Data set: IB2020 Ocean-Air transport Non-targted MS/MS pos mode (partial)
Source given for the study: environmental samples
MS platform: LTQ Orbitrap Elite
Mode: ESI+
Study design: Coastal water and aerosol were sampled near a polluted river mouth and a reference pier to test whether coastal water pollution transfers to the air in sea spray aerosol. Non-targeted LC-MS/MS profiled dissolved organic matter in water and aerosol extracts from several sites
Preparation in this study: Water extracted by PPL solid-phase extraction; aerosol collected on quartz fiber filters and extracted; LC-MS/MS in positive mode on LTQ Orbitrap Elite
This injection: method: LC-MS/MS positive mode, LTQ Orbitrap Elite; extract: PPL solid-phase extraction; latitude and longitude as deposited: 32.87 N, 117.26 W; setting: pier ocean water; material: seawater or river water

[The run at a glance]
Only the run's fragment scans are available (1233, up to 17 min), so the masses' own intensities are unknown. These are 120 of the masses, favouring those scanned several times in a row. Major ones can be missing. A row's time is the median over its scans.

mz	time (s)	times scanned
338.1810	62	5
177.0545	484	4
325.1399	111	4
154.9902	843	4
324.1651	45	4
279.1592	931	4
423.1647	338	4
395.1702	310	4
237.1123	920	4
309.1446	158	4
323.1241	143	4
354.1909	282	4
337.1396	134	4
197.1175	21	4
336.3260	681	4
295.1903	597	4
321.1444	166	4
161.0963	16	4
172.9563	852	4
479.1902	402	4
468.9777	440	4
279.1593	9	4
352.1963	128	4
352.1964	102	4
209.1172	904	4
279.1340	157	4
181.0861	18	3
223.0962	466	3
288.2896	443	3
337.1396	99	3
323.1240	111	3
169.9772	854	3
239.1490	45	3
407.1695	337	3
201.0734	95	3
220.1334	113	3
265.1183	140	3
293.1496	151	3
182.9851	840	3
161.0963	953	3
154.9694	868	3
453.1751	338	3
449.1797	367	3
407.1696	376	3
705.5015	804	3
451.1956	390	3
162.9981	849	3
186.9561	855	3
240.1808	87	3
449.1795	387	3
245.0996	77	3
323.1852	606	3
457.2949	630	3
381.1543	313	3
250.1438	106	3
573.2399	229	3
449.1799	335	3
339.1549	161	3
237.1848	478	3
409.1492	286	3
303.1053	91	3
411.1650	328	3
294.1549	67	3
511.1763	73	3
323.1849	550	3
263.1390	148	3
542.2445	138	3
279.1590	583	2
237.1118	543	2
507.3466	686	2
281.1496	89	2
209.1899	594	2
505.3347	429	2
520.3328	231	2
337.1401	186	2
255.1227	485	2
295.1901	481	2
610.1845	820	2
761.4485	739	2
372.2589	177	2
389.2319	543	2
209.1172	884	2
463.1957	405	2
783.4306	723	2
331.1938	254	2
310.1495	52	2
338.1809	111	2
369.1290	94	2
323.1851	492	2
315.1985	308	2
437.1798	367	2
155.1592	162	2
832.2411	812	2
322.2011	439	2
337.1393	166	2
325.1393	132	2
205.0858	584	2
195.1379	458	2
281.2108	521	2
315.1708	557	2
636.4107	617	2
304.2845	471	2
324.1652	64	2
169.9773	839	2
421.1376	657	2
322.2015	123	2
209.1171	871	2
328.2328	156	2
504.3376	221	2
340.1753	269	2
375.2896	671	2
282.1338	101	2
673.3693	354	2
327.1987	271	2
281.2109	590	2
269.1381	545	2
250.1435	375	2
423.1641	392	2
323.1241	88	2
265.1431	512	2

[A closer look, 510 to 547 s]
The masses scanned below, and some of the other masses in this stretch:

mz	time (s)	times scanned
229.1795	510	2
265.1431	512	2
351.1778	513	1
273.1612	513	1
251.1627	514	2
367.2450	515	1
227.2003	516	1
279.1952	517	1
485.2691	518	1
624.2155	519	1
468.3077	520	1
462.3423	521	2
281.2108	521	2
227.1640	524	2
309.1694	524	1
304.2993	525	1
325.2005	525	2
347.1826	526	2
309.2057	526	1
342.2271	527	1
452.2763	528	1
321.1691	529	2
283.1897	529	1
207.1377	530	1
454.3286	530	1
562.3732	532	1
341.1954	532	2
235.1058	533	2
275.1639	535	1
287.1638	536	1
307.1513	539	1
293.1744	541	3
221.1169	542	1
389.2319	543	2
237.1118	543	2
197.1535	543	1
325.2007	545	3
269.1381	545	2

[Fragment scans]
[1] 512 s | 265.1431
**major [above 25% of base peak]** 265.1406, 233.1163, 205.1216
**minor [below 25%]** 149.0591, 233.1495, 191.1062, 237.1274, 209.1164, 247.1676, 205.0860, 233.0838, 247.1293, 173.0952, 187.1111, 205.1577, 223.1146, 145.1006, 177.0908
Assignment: Precursor loses CH4O to 233.1163, C2H4O2 to 205.1216. Ranked ion formulas (unconfirmed): C15H21O4+ 0.88. Under C15H21O4+: assigned ions: 233.1163 C14H17O3+, 209.1164 C12H17O3+, 205.1216 C13H17O2+, 205.0860 C12H13O3+, 191.1062 C12H15O2+, 187.1111 C13H15O+, 177.0908 C11H13O2+, 173.0952 C12H13O+, 149.0591 C9H9O2+, 145.1006 C11H13+. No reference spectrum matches.

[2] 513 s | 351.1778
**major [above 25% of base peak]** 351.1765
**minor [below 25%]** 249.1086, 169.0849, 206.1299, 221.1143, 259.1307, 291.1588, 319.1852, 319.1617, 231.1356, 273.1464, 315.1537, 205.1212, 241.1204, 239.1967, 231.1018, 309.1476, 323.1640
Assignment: Tentative composition C17H28NaO6+.
Peak assignments: m/z 169.0849 C9H13O3+ | m/z 205.1212 C13H17O2+ | m/z 206.1299 C13H18O2+• | m/z 221.1143 C11H18NaO3+ | m/z 231.1356 C13H20NaO2+ | m/z 249.1086 C12H18NaO4+ | m/z 291.1588 C17H23O4+ | m/z 351.1765 precursor

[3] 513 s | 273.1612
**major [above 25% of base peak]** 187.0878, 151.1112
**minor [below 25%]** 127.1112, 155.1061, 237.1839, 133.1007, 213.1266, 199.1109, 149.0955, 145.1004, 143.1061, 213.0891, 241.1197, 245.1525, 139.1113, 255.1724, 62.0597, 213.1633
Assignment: Precursor loses HCl to 237.1839. Small ions: 155.1061 C9H15O2+, 151.1112 C10H15O+, 133.1007 C10H13+, 127.1112 C8H15O+. Ranked ion formulas (unconfirmed): C14H26O3P+ 0.09. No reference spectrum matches.

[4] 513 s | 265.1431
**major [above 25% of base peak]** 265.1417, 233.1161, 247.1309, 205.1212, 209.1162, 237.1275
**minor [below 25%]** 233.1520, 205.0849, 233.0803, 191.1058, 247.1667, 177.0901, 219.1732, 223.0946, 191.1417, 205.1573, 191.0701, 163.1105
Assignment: Composition C15H21O4+; not identified further.
Peak assignments: m/z 163.1105 C11H15O+ | m/z 177.0901 C11H13O2+ loss of C4H8O2 | m/z 191.0701 C11H11O3+ loss of C4H10O | m/z 191.1058 C12H15O2+ loss of C3H6O2 | m/z 191.1417 C13H19O+ loss of C2H2O3 | m/z 205.0849 C12H13O3+ loss of C3H8O | m/z 205.1212 C13H17O2+ loss of C2H4O2 | m/z 209.1162 C12H17O3+ loss of C3H4O | m/z 233.1161 C14H17O3+ loss of CH4O | m/z 265.1417 precursor

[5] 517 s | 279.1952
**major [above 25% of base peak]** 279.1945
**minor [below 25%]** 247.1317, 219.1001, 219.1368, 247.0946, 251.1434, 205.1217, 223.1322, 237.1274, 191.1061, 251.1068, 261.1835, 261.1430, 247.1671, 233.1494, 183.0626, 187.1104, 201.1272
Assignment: Tentative composition C17H27O3+.

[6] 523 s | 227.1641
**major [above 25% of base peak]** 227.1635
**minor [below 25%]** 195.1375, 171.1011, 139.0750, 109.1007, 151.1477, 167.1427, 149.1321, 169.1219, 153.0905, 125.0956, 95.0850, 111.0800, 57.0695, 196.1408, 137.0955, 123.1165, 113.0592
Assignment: Composition C13H23O3+; not identified further.
Peak assignments: m/z 57.0695 C4H9+ | m/z 95.0850 C7H11+ | m/z 109.1007 C8H13+ | m/z 111.0800 C7H11O+ | m/z 125.0956 C8H13O+ | m/z 137.0955 C9H13O+ loss of C4H10O2 | m/z 139.0750 C8H11O2+ loss of C5H12O | m/z 149.1321 C11H17+ loss of C2H6O3 | m/z 151.1477 C11H19+ loss of C2H4O3 | m/z 153.0905 C9H13O2+ loss of C4H10O | m/z 167.1427 C11H19O+ loss of C2H4O2 | m/z 169.1219 C10H17O2+ loss of C3H6O | m/z 171.1011 C9H15O3+ loss of C4H8 | m/z 195.1375 C12H19O2+ loss of CH4O | m/z 227.1635 precursor

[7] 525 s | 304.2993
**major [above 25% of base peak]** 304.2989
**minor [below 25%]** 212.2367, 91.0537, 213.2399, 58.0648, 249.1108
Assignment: Benzododecinium, CCCCCCCCCCCC[N+](C)(C)Cc1ccccc1 or a close isomer (C21H38N, [M]+). Class: Benzene and substituted derivatives.
Peak assignments: m/z 58.0648 C3H8N+ | m/z 91.0537 C7H7+ | m/z 212.2367 C14H30N+ loss of C7H8 | m/z 304.2989 precursor

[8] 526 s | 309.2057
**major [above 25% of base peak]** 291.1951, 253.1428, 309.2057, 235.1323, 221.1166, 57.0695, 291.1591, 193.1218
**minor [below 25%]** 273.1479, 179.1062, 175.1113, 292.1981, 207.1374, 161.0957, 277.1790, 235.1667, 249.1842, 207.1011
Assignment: Composition C18H29O4+; not identified further.
Peak assignments: m/z 57.0695 C4H9+ | m/z 161.0957 C11H13O+ | m/z 175.1113 C12H15O+ | m/z 179.1062 C11H15O2+ | m/z 193.1218 C12H17O2+ | m/z 207.1011 C12H15O3+ | m/z 207.1374 C13H19O2+ | m/z 221.1166 C13H17O3+ loss of C5H12O | m/z 235.1323 C14H19O3+ loss of C4H10O | m/z 249.1842 C16H25O2+ loss of C2H4O2 | m/z 253.1428 C14H21O4+ loss of C4H8 | m/z 277.1790 C17H25O3+ loss of CH4O | m/z 291.1951 C18H27O3+ loss of H2O | m/z 309.2057 precursor

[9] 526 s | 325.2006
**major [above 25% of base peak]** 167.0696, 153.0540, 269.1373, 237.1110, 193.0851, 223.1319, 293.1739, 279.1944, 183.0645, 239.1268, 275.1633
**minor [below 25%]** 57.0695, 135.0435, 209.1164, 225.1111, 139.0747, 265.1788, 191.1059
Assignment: Composition C18H29O5+; not identified further.
Peak assignments: m/z 57.0695 C4H9+ | m/z 135.0435 C8H7O2+ | m/z 139.0747 C8H11O2+ | m/z 153.0540 C8H9O3+ | m/z 167.0696 C9H11O3+ | m/z 183.0645 C9H11O4+ | m/z 191.1059 C12H15O2+ | m/z 193.0851 C11H13O3+ | m/z 209.1164 C12H17O3+ | m/z 223.1319 C13H19O3+ | m/z 225.1111 C12H17O4+ | m/z 237.1110 C13H17O4+ loss of C5H12O | m/z 239.1268 C13H19O4+ loss of C5H10O | m/z 265.1788 C16H25O3+ loss of C2H4O2 | m/z 269.1373 C14H21O5+ loss of C4H8 | m/z 275.1633 C17H23O3+ | m/z 279.1944 C17H27O3+ loss of CH2O2 | m/z 293.1739 C17H25O4+ loss of CH4O

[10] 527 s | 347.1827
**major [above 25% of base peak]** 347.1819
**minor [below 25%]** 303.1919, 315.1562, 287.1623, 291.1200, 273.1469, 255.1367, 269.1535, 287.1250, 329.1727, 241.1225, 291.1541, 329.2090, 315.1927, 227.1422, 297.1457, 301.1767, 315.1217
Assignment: Ion C18H28NaO5+, likely [M+Na]+ of C18H28O5; structure open.
Peak assignments: m/z 255.1367 C17H19O2+ | m/z 269.1535 C18H21O2+ | m/z 273.1469 C17H21O3+ | m/z 287.1250 C15H20NaO4+ loss of C3H8O | m/z 287.1623 C18H23O3+ | m/z 291.1200 C14H20NaO5+ loss of C4H8 | m/z 303.1919 C17H28NaO3+ loss of CO2 | m/z 315.1562 C17H24NaO4+ loss of CH4O | m/z 347.1819 precursor

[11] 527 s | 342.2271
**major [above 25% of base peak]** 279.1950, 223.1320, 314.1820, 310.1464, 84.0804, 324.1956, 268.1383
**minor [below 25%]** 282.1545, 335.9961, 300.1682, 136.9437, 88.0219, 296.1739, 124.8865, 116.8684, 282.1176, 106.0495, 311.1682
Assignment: Appears at about the same time as scan 10, and together they fit one molecule, C18H28O5, as [M+Na]+ there and [M+NH4]+ here. That would make the ion C18H32NO5+.

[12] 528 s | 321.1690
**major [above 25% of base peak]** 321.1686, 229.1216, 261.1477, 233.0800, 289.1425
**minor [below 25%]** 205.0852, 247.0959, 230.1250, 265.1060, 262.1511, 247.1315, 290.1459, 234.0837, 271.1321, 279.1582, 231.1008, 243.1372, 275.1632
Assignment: Ion C18H25O5+, likely [M+H]+ of C18H24O5; structure open.
Peak assignments: m/z 205.0852 C12H13O3+ | m/z 229.1216 C15H17O2+ loss of C3H8O3 | m/z 231.1008 C14H15O3+ loss of C4H10O2 | m/z 233.0800 C13H13O4+ loss of C5H12O | m/z 243.1372 C16H19O2+ loss of C2H6O3 | m/z 247.0959 C14H15O4+ loss of C4H10O | m/z 247.1315 C15H19O3+ loss of C3H6O2 | m/z 261.1477 C16H21O3+ loss of C2H4O2 | m/z 265.1060 C14H17O5+ loss of C4H8 | m/z 271.1321 C17H19O3+ | m/z 275.1632 C17H23O3+ loss of CH2O2 | m/z 279.1582 C16H23O4+ loss of C2H2O | m/z 289.1425 C17H21O4+ loss of CH4O | m/z 321.1686 precursor

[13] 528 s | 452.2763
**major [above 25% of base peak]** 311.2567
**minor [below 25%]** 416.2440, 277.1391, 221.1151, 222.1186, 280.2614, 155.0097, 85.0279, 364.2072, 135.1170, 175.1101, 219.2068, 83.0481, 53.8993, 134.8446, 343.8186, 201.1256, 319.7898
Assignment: Lipid: LPE 16:1 (C21H42NO7P, [M+H]+).
Peak assignments: m/z 85.0279 C4H5O2+ | m/z 135.1170 C10H15+ | m/z 155.0097 C3H8O5P+ | m/z 311.2567 C19H35O3+

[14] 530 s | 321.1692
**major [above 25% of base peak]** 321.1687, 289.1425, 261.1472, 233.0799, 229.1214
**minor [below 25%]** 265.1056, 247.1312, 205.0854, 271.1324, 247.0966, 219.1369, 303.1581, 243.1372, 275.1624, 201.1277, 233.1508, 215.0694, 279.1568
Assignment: Ion C18H25O5+, likely [M+H]+ of C18H24O5; structure open.
Peak assignments: m/z 205.0854 C12H13O3+ | m/z 219.1369 C14H19O2+ | m/z 229.1214 C15H17O2+ loss of C3H8O3 | m/z 233.0799 C13H13O4+ loss of C5H12O | m/z 243.1372 C16H19O2+ loss of C2H6O3 | m/z 247.1312 C15H19O3+ loss of C3H6O2 | m/z 261.1472 C16H21O3+ loss of C2H4O2 | m/z 265.1056 C14H17O5+ loss of C4H8 | m/z 271.1324 C17H19O3+ | m/z 275.1624 C17H23O3+ loss of CH2O2 | m/z 289.1425 C17H21O4+ loss of CH4O | m/z 303.1581 C18H23O4+ loss of H2O | m/z 321.1687 precursor

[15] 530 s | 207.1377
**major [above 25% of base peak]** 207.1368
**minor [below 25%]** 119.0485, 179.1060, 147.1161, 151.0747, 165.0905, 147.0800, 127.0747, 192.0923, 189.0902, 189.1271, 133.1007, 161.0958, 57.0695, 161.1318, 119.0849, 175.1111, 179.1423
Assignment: Composition C13H19O2+; not identified further.
Peak assignments: m/z 57.0695 C4H9+ | m/z 119.0485 C8H7O+ loss of C5H12O | m/z 119.0849 C9H11+ loss of C4H8O2 | m/z 127.0747 C7H11O2+ loss of C6H8 | m/z 133.1007 C10H13+ loss of C3H6O2 | m/z 147.0800 C10H11O+ loss of C3H8O | m/z 147.1161 C11H15+ loss of C2H4O2 | m/z 151.0747 C9H11O2+ loss of C4H8 | m/z 161.0958 C11H13O+ loss of C2H6O | m/z 161.1318 C12H17+ loss of CH2O2 | m/z 165.0905 C10H13O2+ loss of C3H6 | m/z 175.1111 C12H15O+ loss of CH4O | m/z 179.1060 C11H15O2+ loss of C2H4 | m/z 179.1423 C12H19O+ loss of CO | m/z 189.1271 C13H17O+ loss of H2O | m/z 207.1368 precursor

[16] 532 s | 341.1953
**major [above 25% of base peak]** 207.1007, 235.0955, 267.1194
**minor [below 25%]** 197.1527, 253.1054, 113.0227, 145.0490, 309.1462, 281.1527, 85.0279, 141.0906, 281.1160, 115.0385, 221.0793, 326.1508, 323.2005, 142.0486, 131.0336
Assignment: Ion C18H29O6+, likely [M+H]+ of C18H28O6; structure open.
Peak assignments: m/z 85.0279 C4H5O2+ | m/z 113.0227 C5H5O3+ | m/z 141.0906 C8H13O2+ | m/z 145.0490 C6H9O4+ | m/z 197.1527 C12H21O2+ | m/z 207.1007 C12H15O3+ | m/z 253.1054 C13H17O5+ loss of C5H12O

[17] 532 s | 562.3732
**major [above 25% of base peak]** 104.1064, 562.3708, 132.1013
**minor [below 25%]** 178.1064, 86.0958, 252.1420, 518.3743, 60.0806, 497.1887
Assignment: [M+H]+ of C32H51NO7; a weak lead is LDGCC 22:6, CCC=CCC=CCC=CCC=CCC=CCC=CCCC(=O)OCC(O)COC(OCC[N+](C)(C)C)C(=O)[O-] or something close to it.
Peak assignments: m/z 104.1064 C5H14NO+ | m/z 132.1013 C6H14NO2+ | m/z 178.1064 C7H16NO4+ | m/z 562.3708 precursor

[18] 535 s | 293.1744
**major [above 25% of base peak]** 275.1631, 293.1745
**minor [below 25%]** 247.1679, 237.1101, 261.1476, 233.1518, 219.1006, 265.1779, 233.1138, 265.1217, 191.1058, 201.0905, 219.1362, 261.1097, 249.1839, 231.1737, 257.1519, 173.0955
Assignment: Composition C17H25O4+; not identified further.
Peak assignments: m/z 219.1006 C13H15O3+ loss of C4H10O | m/z 233.1518 C15H21O2+ loss of C2H4O2 | m/z 247.1679 C16H23O2+ loss of CH2O2 | m/z 261.1476 C16H21O3+ loss of CH4O | m/z 265.1779 C16H25O3+ loss of CO | m/z 275.1631 C17H23O3+ loss of H2O | m/z 293.1745 precursor

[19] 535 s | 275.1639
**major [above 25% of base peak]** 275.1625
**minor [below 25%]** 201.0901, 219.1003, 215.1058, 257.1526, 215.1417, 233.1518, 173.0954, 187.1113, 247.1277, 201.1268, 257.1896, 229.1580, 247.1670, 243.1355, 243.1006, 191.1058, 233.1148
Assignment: Composition C17H23O3+; not identified further.
Peak assignments: m/z 173.0954 C12H13O+ | m/z 187.1113 C13H15O+ loss of C4H8O2 | m/z 191.1058 C12H15O2+ loss of C5H8O | m/z 201.0901 C13H13O2+ loss of C4H10O | m/z 201.1268 C14H17O+ loss of C3H6O2 | m/z 215.1058 C14H15O2+ loss of C3H8O | m/z 215.1417 C15H19O+ loss of C2H4O2 | m/z 219.1003 C13H15O3+ loss of C4H8 | m/z 229.1580 C16H21O+ loss of CH2O2 | m/z 233.1518 C15H21O2+ loss of C2H2O | m/z 257.1526 C17H21O2+ loss of H2O | m/z 275.1625 precursor

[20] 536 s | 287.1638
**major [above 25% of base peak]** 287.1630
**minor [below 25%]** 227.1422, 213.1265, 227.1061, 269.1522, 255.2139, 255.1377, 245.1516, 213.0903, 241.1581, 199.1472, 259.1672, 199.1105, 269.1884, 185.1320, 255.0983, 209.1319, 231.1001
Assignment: Composition C18H23O3+; not identified further.
Peak assignments: m/z 185.1320 C14H17+ | m/z 199.1105 C14H15O+ loss of C4H8O2 | m/z 199.1472 C15H19+ loss of C3H4O3 | m/z 209.1319 C16H17+ loss of C2H6O3 | m/z 213.0903 C14H13O2+ loss of C4H10O | m/z 213.1265 C15H17O+ loss of C3H6O2 | m/z 227.1061 C15H15O2+ loss of C3H8O | m/z 227.1422 C16H19O+ loss of C2H4O2 | m/z 231.1001 C14H15O3+ loss of C4H8 | m/z 241.1581 C17H21O+ loss of CH2O2 | m/z 255.1377 C17H19O2+ loss of CH4O | m/z 269.1522 C18H21O2+ loss of H2O | m/z 287.1630 precursor

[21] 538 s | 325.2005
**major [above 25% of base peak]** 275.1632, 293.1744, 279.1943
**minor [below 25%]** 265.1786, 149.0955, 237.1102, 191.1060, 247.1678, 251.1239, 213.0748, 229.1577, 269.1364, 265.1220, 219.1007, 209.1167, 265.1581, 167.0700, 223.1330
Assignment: Ion C18H29O5+, likely [M+H]+ of C18H28O5; structure open.
Peak assignments: m/z 149.0955 C10H13O+ | m/z 167.0700 C9H11O3+ | m/z 191.1060 C12H15O2+ | m/z 209.1167 C12H17O3+ | m/z 213.0748 C10H13O5+ | m/z 229.1577 C16H21O+ | m/z 247.1678 C16H23O2+ loss of C2H6O3 | m/z 265.1786 C16H25O3+ loss of C2H4O2 | m/z 269.1364 C14H21O5+ loss of C4H8 | m/z 275.1632 C17H23O3+ | m/z 279.1943 C17H27O3+ loss of CH2O2 | m/z 293.1744 C17H25O4+ loss of CH4O

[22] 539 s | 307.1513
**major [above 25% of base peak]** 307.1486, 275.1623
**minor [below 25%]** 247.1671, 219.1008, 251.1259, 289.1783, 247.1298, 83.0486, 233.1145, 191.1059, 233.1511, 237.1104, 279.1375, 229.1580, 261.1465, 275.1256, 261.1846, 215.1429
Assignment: Tentative composition C15H24NaO5+. This spectrum alone may not be enough to confirm it.
Peak assignments: m/z 83.0486 C5H7O+ | m/z 191.1059 C12H15O2+ | m/z 215.1429 C15H19O+ | m/z 219.1008 C13H15O3+ | m/z 233.1145 C12H18NaO3+ loss of C3H6O2 | m/z 233.1511 C13H22NaO2+ loss of C2H2O3 | m/z 237.1104 C13H17O4+ | m/z 247.1298 C13H20NaO3+ loss of C2H4O2 | m/z 251.1259 C14H19O4+ | m/z 307.1486 precursor

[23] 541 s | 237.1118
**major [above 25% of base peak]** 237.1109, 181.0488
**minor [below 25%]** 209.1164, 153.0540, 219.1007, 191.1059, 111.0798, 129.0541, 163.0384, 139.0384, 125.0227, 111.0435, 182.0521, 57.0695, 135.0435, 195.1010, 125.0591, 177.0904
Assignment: Composition C13H17O4+; not identified further.
Peak assignments: m/z 111.0435 C6H7O2+ | m/z 111.0798 C7H11O+ | m/z 125.0227 C6H5O3+ | m/z 129.0541 C6H9O3+ | m/z 139.0384 C7H7O3+ loss of C6H10O | m/z 153.0540 C8H9O3+ loss of C5H8O | m/z 163.0384 C9H7O3+ loss of C4H10O | m/z 181.0488 C9H9O4+ loss of C4H8 | m/z 191.1059 C12H15O2+ loss of CH2O2 | m/z 209.1164 C12H17O3+ loss of CO | m/z 219.1007 C13H15O3+ loss of H2O | m/z 237.1109 precursor

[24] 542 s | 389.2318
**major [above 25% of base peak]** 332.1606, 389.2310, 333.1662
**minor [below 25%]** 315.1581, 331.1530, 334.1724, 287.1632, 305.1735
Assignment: Tentative composition C23H33O5+.
Peak assignments: m/z 315.1581 C19H23O4+ loss of C4H10O | m/z 331.1530 C19H23O5+ loss of C4H10 | m/z 332.1606 C19H24O5+• | m/z 389.2310 precursor

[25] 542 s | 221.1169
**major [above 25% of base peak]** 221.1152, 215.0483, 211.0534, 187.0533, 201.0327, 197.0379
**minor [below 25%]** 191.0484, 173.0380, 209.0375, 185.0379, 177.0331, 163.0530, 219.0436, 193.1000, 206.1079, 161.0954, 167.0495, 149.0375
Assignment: Composition C13H17O3+; not identified further. A better scan would help confirm this.

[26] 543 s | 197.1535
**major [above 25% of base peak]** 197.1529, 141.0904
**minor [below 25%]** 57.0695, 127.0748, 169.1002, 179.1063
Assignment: Ion C12H21O2+, likely [M+H]+ of C12H20O2; structure open.
Peak assignments: m/z 57.0695 C4H9+ | m/z 141.0904 C8H13O2+ loss of C4H8 | m/z 197.1529 precursor

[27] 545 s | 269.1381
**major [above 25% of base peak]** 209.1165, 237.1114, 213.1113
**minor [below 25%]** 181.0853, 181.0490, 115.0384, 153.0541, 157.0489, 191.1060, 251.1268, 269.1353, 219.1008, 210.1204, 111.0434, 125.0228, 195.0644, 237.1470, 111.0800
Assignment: Composition C14H21O5+; not identified further.
Peak assignments: m/z 115.0384 C5H7O3+ | m/z 153.0541 C8H9O3+ | m/z 157.0489 C7H9O4+ | m/z 181.0490 C9H9O4+ loss of C5H12O | m/z 181.0853 C10H13O3+ loss of C4H8O2 | m/z 209.1165 C12H17O3+ loss of C2H4O2 | m/z 213.1113 C11H17O4+ loss of C3H4O | m/z 237.1114 C13H17O4+ loss of CH4O | m/z 269.1353 precursor

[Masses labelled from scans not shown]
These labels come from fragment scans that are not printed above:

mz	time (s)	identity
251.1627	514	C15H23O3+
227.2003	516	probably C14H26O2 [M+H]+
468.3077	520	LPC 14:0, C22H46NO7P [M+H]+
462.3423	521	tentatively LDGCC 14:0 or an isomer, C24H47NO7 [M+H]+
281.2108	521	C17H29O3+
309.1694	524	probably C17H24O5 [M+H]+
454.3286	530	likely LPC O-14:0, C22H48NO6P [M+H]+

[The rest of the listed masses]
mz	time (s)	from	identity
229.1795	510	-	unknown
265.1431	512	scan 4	C15H21O4+
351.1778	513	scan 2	tentatively C17H28NaO6+
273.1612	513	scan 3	unknown
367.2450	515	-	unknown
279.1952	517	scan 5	tentatively C17H27O3+
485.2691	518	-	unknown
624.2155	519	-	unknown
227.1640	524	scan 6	C13H23O3+
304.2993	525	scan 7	Benzododecinium or an isomer, C21H38N [M]+, usually a lab contaminant
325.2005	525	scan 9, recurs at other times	C18H29O5+ (perhaps background, or a peak's tail)
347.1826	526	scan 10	probably C18H28O5 [M+Na]+
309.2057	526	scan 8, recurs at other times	C18H29O4+ (perhaps background, or a peak's tail)
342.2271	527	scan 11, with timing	probably [M+NH4]+ of the molecule that gives 347.1826 (C18H28O5)
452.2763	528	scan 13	LPE 16:1, C21H42NO7P [M+H]+
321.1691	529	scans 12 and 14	probably C18H24O5 [M+H]+
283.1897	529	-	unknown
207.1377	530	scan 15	C13H19O2+
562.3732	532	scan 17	tentatively LDGCC 22:6 or an isomer, C32H51NO7 [M+H]+
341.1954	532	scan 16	probably C18H28O6 [M+H]+
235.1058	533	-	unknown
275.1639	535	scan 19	C17H23O3+
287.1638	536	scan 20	C18H23O3+
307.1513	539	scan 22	tentatively C15H24NaO5+
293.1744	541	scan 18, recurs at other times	C17H25O4+ (perhaps background, or a peak's tail)
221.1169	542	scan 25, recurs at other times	probably C13H17O3+ (perhaps background, or a peak's tail)
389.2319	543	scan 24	tentatively C23H33O5+
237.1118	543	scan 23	C13H17O4+
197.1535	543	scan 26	probably C12H20O2 [M+H]+
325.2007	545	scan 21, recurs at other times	probably C18H28O5 [M+H]+ (perhaps background, or a peak's tail)
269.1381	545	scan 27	C14H21O5+

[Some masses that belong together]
- At 526 s, 2 masses probably come from one molecule, C18H28O5: 347.1826 [M+Na]+ and 342.2271 [M+NH4]+.